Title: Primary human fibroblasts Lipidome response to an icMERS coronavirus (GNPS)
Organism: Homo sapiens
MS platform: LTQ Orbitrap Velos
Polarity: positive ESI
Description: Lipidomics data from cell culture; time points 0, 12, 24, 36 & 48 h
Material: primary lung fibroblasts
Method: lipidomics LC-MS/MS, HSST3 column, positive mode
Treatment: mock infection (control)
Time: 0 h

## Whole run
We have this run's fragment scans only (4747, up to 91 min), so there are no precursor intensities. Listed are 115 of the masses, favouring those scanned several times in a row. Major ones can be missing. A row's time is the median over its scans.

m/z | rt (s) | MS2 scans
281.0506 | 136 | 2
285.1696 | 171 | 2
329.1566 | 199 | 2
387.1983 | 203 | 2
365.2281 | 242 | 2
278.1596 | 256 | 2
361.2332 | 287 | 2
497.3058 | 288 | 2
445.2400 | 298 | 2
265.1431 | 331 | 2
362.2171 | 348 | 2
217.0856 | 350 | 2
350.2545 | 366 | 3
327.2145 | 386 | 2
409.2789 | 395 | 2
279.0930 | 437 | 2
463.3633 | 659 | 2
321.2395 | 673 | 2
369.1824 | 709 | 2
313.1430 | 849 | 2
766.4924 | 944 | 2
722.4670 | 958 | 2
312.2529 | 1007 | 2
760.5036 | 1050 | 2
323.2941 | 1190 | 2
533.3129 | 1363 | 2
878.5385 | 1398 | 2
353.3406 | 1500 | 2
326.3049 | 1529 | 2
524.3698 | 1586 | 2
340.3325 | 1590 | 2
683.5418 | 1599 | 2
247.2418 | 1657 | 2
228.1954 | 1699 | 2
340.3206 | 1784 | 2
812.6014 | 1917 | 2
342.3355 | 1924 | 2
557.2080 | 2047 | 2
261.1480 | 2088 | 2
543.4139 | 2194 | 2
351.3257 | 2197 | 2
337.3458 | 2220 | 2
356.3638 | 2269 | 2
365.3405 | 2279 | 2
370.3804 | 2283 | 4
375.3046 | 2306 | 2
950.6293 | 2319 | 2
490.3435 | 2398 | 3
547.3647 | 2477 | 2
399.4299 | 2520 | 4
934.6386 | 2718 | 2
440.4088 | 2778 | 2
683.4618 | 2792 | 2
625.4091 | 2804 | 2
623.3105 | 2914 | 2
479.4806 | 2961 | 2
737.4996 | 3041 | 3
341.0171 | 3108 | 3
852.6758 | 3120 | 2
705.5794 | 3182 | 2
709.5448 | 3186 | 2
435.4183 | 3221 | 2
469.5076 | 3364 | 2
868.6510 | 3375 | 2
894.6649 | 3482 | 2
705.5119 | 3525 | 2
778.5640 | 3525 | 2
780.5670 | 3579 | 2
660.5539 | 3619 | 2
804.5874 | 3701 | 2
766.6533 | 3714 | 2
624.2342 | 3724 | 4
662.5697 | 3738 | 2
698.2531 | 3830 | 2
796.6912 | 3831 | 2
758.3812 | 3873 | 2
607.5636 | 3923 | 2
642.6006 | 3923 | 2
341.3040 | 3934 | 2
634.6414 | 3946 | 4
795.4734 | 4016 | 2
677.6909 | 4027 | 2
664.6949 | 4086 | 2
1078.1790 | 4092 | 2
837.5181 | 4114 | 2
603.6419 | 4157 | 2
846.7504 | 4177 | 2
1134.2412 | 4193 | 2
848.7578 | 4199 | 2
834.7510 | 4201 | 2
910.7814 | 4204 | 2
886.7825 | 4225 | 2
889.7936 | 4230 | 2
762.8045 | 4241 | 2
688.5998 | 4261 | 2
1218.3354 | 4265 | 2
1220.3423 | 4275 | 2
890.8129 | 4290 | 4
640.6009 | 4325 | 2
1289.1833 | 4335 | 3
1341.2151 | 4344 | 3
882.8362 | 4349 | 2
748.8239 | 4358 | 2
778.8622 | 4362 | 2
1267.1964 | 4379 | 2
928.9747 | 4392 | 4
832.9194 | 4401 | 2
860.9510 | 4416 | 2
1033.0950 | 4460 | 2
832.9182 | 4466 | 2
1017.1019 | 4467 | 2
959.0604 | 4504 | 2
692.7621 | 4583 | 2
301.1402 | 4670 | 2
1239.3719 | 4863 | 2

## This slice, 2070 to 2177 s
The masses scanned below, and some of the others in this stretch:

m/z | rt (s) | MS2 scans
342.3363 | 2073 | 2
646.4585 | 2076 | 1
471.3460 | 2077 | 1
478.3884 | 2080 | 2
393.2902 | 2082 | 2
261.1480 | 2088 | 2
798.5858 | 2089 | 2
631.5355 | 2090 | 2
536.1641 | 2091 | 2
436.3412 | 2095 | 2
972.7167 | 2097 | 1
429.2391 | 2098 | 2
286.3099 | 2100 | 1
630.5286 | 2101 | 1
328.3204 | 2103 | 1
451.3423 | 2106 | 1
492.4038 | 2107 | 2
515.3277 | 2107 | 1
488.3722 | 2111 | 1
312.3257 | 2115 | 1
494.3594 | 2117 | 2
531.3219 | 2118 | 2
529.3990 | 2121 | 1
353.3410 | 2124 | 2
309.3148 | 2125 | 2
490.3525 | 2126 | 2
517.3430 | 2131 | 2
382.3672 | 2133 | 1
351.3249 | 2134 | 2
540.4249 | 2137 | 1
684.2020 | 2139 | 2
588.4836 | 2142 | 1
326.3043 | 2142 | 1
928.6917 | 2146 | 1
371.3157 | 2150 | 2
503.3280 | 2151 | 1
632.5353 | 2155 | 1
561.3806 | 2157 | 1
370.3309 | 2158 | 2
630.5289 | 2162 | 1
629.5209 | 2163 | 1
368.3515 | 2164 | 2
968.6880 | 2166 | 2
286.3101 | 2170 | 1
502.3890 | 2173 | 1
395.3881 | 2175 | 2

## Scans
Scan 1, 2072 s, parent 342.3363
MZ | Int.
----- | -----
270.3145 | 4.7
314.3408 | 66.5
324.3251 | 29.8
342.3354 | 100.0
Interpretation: C21H44NO2+; most likely C21H43NO2 as [M+H]+. No structure assigned. (p = 0.89).
Annotated peaks: 342.3354 = precursor; 324.3251 = C21H42NO+ (loss of H2O); 314.3408 = C20H44NO+ (loss of CO); 270.3145 = C18H40N+ (loss of C3H4O2)

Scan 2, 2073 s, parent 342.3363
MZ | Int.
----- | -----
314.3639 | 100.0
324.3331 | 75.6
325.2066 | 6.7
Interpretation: Ion formula probably C21H44NO2+. Some main peaks are unassigned, so the spectrum may be mixed.

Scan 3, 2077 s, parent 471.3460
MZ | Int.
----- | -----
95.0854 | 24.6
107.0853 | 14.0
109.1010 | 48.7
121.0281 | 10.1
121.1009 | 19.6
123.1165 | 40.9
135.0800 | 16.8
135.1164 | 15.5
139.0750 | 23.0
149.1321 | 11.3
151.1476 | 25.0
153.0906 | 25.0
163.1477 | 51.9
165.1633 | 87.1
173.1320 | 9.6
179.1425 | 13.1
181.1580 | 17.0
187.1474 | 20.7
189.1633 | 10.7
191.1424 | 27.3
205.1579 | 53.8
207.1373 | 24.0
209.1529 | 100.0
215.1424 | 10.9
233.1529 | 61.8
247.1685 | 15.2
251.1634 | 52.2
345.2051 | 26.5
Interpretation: C30H47O4+; most likely C30H46O4 as [M+H]+. No structure assigned. (p = 0.81).
Annotated peaks: 345.2051 = C21H29O4+; 251.1634 = C15H23O3+; 247.1685 = C16H23O2+; 233.1529 = C15H21O2+; 215.1424 = C15H19O+; 209.1529 = C13H21O2+; 207.1373 = C13H19O2+; 205.1579 = C14H21O+; 191.1424 = C13H19O+; 189.1633 = C14H21+; 187.1474 = C14H19+; 181.1580 = C12H21O+; 179.1425 = C12H19O+; 173.1320 = C13H17+; 165.1633 = C12H21+; 163.1477 = C12H19+; 153.0906 = C9H13O2+; 151.1476 = C11H19+; 149.1321 = C11H17+; 139.0750 = C8H11O2+; 135.1164 = C10H15+; 135.0800 = C9H11O+; 123.1165 = C9H15+; 121.1009 = C9H13+; 121.0281 = C7H5O2+; 109.1010 = C8H13+; 107.0853 = C8H11+; 95.0854 = C7H11+

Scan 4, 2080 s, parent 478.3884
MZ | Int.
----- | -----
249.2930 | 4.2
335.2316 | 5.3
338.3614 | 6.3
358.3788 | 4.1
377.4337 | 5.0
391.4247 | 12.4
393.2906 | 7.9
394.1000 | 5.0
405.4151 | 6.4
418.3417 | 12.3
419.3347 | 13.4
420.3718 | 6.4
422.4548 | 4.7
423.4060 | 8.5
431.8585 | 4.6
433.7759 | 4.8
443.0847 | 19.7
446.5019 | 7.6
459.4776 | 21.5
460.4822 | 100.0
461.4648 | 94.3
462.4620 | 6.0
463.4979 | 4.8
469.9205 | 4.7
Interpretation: Ion formula probably C29H52NO4+. A better scan would help confirm this.

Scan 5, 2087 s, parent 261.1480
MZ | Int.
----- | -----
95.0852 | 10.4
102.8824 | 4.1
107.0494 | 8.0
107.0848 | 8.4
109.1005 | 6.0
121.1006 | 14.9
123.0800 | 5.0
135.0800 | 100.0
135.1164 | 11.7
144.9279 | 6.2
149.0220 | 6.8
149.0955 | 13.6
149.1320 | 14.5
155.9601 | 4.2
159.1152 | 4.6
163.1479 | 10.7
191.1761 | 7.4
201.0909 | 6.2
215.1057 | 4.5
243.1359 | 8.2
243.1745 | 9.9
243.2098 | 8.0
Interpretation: The ion is C16H21O3+. (p = 0.99).
Annotated peaks: 243.1359 = C16H19O2+ (loss of H2O); 215.1057 = C14H15O2+ (loss of C2H6O); 201.0909 = C13H13O2+ (loss of C3H8O); 163.1479 = C12H19+ (loss of C4H2O3); 159.1152 = C12H15+; 149.1320 = C11H17+; 149.0955 = C10H13O+; 149.0220 = C8H5O3+; 135.1164 = C10H15+; 135.0800 = C9H11O+; 123.0800 = C8H11O+; 121.1006 = C9H13+; 109.1005 = C8H13+; 107.0848 = C8H11+; 107.0494 = C7H7O+; 95.0852 = C7H11+

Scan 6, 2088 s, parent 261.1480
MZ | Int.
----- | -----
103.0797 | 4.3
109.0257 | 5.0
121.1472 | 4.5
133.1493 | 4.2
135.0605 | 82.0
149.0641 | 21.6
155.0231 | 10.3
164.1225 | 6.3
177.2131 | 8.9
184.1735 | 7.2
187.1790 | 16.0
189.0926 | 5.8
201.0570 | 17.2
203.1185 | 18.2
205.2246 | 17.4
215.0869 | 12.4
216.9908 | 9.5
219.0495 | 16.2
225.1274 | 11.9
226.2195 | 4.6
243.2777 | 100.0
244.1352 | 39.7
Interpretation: The ion is C16H21O3+. A better scan would help confirm this. Some main peaks are unassigned, so the spectrum may be mixed.

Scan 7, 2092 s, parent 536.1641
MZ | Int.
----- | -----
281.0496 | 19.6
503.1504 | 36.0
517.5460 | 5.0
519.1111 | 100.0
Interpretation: Reads as siloxane background ion. A better scan would help confirm this. (p = 0.93)

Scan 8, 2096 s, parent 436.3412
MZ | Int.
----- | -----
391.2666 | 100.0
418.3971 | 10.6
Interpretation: Ion formula probably C26H46NO4+. A better scan would help confirm this. Some main peaks are unassigned, so the spectrum may be mixed.

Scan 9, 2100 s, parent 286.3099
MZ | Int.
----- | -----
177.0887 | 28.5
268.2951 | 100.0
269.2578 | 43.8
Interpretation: Ion formula probably C18H40NO+.

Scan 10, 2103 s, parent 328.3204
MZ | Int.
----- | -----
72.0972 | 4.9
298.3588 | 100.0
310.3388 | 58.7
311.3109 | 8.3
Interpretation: Ion formula probably C20H42NO2+.

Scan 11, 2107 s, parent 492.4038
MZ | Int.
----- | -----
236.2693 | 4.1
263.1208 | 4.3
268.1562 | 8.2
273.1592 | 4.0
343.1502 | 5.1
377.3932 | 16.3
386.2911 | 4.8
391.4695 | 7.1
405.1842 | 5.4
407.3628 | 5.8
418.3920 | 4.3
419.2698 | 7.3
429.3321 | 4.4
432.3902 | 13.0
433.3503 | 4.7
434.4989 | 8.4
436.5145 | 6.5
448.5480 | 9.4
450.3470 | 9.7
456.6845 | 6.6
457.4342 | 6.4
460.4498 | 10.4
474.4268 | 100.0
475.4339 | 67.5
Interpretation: Ion formula probably C30H54NO4+. A better scan would help confirm this.

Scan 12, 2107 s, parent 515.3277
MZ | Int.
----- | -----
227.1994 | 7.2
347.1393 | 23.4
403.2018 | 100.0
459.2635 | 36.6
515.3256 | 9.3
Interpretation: C31H48O4P+; most likely C31H47O4P as [M+H]+. No structure assigned. (p = 0.85).
Annotated peaks: 515.3256 = precursor; 459.2635 = C27H40O4P+ (loss of C4H8); 403.2018 = C23H32O4P+; 347.1393 = C19H24O4P+

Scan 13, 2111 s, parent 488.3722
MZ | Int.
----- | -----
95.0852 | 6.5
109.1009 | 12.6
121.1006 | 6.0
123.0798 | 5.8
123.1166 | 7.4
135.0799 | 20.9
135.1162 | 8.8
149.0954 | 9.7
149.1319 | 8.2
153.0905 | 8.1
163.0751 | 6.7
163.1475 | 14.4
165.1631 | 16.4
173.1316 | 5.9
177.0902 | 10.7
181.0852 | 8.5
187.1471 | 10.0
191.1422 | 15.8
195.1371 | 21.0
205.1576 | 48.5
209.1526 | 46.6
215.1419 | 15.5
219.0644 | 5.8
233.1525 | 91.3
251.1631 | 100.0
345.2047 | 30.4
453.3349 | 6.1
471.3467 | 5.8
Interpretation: The ion is C30H50NO4+. (p = 0.99).
Annotated peaks: 471.3467 = C30H47O4+ (loss of NH3); 453.3349 = C30H45O3+ (loss of H2O + NH3); 345.2047 = C21H29O4+; 251.1631 = C15H23O3+; 233.1525 = C15H21O2+; 219.0644 = C12H11O4+; 215.1419 = C15H19O+; 209.1526 = C13H21O2+; 205.1576 = C14H21O+; 195.1371 = C12H19O2+; 191.1422 = C13H19O+; 187.1471 = C14H19+; 181.0852 = C10H13O3+; 177.0902 = C11H13O2+; 173.1316 = C13H17+; 165.1631 = C12H21+; 163.1475 = C12H19+; 163.0751 = C10H11O2+; 153.0905 = C9H13O2+; 149.1319 = C11H17+; 149.0954 = C10H13O+; 135.1162 = C10H15+; 135.0799 = C9H11O+; 123.1166 = C9H15+; 123.0798 = C8H11O+; 121.1006 = C9H13+; 109.1009 = C8H13+; 95.0852 = C7H11+

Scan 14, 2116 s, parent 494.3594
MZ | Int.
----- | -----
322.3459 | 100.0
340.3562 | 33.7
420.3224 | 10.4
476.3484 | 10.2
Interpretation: [M+H]+ of LPE O-20:1, C25H52NO6P. (p = 0.91).
Annotated peaks: 476.3484 = C25H51NO5P+ (loss of H2O); 420.3224 = C22H47NO4P+ (loss of C3H6O2); 340.3562 = C22H46NO+; 322.3459 = C22H44N+

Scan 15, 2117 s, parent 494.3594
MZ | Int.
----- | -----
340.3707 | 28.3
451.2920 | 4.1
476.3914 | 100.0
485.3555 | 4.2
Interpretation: The ion is C25H53NO6P+. A better scan would help confirm this. Some main peaks are unassigned, so the spectrum may be mixed.

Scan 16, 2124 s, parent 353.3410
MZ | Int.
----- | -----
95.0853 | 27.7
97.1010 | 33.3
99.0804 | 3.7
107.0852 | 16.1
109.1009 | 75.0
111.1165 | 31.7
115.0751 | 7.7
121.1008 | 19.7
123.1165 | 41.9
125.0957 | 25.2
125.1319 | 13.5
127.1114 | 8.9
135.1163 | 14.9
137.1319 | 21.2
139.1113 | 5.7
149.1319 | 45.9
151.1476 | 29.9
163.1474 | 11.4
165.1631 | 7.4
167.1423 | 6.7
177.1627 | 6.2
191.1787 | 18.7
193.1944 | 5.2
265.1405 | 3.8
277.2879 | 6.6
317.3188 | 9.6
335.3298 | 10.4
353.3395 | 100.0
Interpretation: C23H45O2+; most likely C23H44O2 as [M+H]+. No structure assigned. (p = 0.92).
Annotated peaks: 353.3395 = precursor; 335.3298 = C23H43O+ (loss of H2O); 317.3188 = C23H41+ (loss of 2 H2O); 277.2879 = C20H37+ (loss of C3H8O2); 193.1944 = C14H25+; 191.1787 = C14H23+; 177.1627 = C13H21+; 167.1423 = C11H19O+; 165.1631 = C12H21+; 163.1474 = C12H19+; 151.1476 = C11H19+; 149.1319 = C11H17+; 139.1113 = C9H15O+; 137.1319 = C10H17+; 135.1163 = C10H15+; 127.1114 = C8H15O+; 125.1319 = C9H17+; 125.0957 = C8H13O+; 123.1165 = C9H15+; 121.1008 = C9H13+; 115.0751 = C6H11O2+; 111.1165 = C8H15+; 109.1009 = C8H13+; 107.0852 = C8H11+; 99.0804 = C6H11O+; 97.1010 = C7H13+; 95.0853 = C7H11+

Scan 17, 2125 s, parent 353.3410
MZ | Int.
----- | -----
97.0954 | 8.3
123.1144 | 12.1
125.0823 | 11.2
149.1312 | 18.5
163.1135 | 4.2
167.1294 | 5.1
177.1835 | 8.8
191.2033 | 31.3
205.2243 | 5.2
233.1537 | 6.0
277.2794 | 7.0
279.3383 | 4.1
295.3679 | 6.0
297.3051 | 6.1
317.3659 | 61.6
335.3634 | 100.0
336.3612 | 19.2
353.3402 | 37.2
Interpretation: The ion is C23H45O2+. A better scan would help confirm this. Some main peaks are unassigned, so the spectrum may be mixed.

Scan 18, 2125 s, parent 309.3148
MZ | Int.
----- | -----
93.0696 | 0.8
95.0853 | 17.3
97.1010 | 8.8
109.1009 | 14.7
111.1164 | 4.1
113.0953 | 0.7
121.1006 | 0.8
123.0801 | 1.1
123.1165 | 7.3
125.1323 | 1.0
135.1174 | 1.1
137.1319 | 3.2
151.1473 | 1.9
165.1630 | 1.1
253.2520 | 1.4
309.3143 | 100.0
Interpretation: The ion is C21H41O+. (p = 0.99).
Annotated peaks: 309.3143 = precursor; 253.2520 = C17H33O+ (loss of C4H8); 165.1630 = C12H21+; 151.1473 = C11H19+; 137.1319 = C10H17+; 135.1174 = C10H15+; 125.1323 = C9H17+; 123.1165 = C9H15+; 121.1006 = C9H13+; 113.0953 = C7H13O+; 111.1164 = C8H15+; 109.1009 = C8H13+; 97.1010 = C7H13+; 95.0853 = C7H11+; 93.0696 = C7H9+

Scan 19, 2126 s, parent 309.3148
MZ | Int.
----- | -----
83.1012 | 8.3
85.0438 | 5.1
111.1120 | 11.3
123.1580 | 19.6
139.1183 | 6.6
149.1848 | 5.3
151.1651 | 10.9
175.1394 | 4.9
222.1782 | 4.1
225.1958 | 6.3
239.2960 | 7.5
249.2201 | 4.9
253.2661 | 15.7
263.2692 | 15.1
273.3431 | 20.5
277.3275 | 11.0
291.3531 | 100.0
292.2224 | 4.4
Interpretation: The ion is C21H41O+. A better scan would help confirm this.

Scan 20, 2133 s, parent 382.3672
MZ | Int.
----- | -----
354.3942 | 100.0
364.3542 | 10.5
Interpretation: Ion formula probably C24H48NO2+. A better scan would help confirm this. Some main peaks are unassigned, so the spectrum may be mixed.

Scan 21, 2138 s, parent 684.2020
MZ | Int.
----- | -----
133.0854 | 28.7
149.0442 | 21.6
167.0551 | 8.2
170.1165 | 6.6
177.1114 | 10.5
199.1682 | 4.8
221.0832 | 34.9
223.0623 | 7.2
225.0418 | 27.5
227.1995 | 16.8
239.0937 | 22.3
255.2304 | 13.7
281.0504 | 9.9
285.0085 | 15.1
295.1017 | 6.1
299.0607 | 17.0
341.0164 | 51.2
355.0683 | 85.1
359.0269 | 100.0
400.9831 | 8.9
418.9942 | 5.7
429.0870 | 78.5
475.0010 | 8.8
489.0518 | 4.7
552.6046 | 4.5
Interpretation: Reads as siloxane background ion. (p = 0.95)

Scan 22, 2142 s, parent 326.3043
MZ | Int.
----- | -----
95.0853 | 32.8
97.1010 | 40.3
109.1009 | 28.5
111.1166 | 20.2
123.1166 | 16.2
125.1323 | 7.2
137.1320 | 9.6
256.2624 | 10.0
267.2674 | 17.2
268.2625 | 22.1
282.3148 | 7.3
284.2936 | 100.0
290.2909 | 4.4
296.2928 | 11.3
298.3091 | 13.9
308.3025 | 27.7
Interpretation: C20H40NO2+; most likely C20H39NO2 as [M+H]+. No structure assigned. (p = 0.80).
Annotated peaks: 298.3091 = C19H40NO+ (loss of CO); 296.2928 = C19H38NO+ (loss of CH2O); 284.2936 = C18H38NO+ (loss of C2H2O); 282.3148 = C19H40N+ (loss of CO2); 268.2625 = C17H34NO+ (loss of C3H6O); 267.2674 = C18H35O+ (loss of C2H5NO); 256.2624 = C16H34NO+ (loss of C4H6O); 137.1320 = C10H17+; 125.1323 = C9H17+; 123.1166 = C9H15+; 111.1166 = C8H15+; 109.1009 = C8H13+; 97.1010 = C7H13+; 95.0853 = C7H11+

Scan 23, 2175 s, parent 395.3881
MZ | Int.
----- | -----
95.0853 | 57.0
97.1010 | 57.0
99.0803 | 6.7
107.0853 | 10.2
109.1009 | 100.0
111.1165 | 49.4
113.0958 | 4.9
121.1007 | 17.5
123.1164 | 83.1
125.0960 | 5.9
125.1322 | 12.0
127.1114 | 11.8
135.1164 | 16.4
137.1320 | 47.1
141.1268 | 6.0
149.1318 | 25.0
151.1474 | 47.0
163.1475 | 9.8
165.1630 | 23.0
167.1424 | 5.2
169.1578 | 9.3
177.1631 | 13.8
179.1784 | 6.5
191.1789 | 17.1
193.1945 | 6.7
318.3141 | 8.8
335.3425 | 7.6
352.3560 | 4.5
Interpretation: C26H51O2+; most likely C26H50O2 as [M+H]+. No structure assigned. (p = 0.80).
Annotated peaks: 193.1945 = C14H25+; 191.1789 = C14H23+; 179.1784 = C13H23+; 177.1631 = C13H21+; 169.1578 = C11H21O+; 167.1424 = C11H19O+; 165.1630 = C12H21+; 163.1475 = C12H19+; 151.1474 = C11H19+; 149.1318 = C11H17+; 141.1268 = C9H17O+; 137.1320 = C10H17+; 135.1164 = C10H15+; 127.1114 = C8H15O+; 125.1322 = C9H17+; 125.0960 = C8H13O+; 123.1164 = C9H15+; 121.1007 = C9H13+; 113.0958 = C7H13O+; 111.1165 = C8H15+; 109.1009 = C8H13+; 107.0853 = C8H11+; 99.0803 = C6H11O+; 97.1010 = C7H13+; 95.0853 = C7H11+

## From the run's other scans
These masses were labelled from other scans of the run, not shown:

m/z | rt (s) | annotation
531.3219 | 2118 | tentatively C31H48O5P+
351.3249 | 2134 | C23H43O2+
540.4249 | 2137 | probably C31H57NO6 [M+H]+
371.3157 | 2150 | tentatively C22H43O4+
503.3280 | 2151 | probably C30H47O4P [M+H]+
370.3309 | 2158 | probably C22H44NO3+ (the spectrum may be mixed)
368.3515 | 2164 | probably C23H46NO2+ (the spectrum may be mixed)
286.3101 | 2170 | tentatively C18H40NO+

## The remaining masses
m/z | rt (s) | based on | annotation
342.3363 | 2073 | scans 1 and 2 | probably C21H43NO2 [M+H]+
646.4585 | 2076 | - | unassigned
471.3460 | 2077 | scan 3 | probably C30H46O4 [M+H]+
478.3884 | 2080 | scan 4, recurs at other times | tentatively C29H52NO4+ (perhaps background, or a peak's tail)
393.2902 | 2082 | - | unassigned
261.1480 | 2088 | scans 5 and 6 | C16H21O3+
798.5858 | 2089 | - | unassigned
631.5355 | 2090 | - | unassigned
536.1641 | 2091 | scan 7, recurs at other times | probably a siloxane background ion (perhaps background, or a peak's tail)
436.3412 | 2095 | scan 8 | tentatively C26H46NO4+ (the spectrum may be mixed)
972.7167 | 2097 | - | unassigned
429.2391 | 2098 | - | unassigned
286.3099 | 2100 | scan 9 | tentatively C18H40NO+
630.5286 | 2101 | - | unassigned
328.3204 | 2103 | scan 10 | tentatively C20H42NO2+
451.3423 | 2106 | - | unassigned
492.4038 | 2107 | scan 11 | tentatively C30H54NO4+
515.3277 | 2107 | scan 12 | probably C31H47O4P [M+H]+
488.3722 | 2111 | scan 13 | C30H50NO4+
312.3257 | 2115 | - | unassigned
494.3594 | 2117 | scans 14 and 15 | LPE O-20:1, C25H52NO6P [M+H]+
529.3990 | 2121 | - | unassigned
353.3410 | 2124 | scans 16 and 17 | probably C23H44O2 [M+H]+
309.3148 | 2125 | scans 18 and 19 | C21H41O+
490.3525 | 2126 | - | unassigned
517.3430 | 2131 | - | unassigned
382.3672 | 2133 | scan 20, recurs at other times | tentatively C24H48NO2+ (the spectrum may be mixed) (perhaps background, or a peak's tail)
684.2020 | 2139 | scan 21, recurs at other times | probably a siloxane background ion (perhaps background, or a peak's tail)
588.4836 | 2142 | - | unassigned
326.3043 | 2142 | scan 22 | probably C20H39NO2 [M+H]+
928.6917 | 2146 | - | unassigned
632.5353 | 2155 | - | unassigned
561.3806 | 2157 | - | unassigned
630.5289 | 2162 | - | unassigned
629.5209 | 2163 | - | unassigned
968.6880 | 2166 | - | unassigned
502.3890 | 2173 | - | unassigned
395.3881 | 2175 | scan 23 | probably C26H50O2 [M+H]+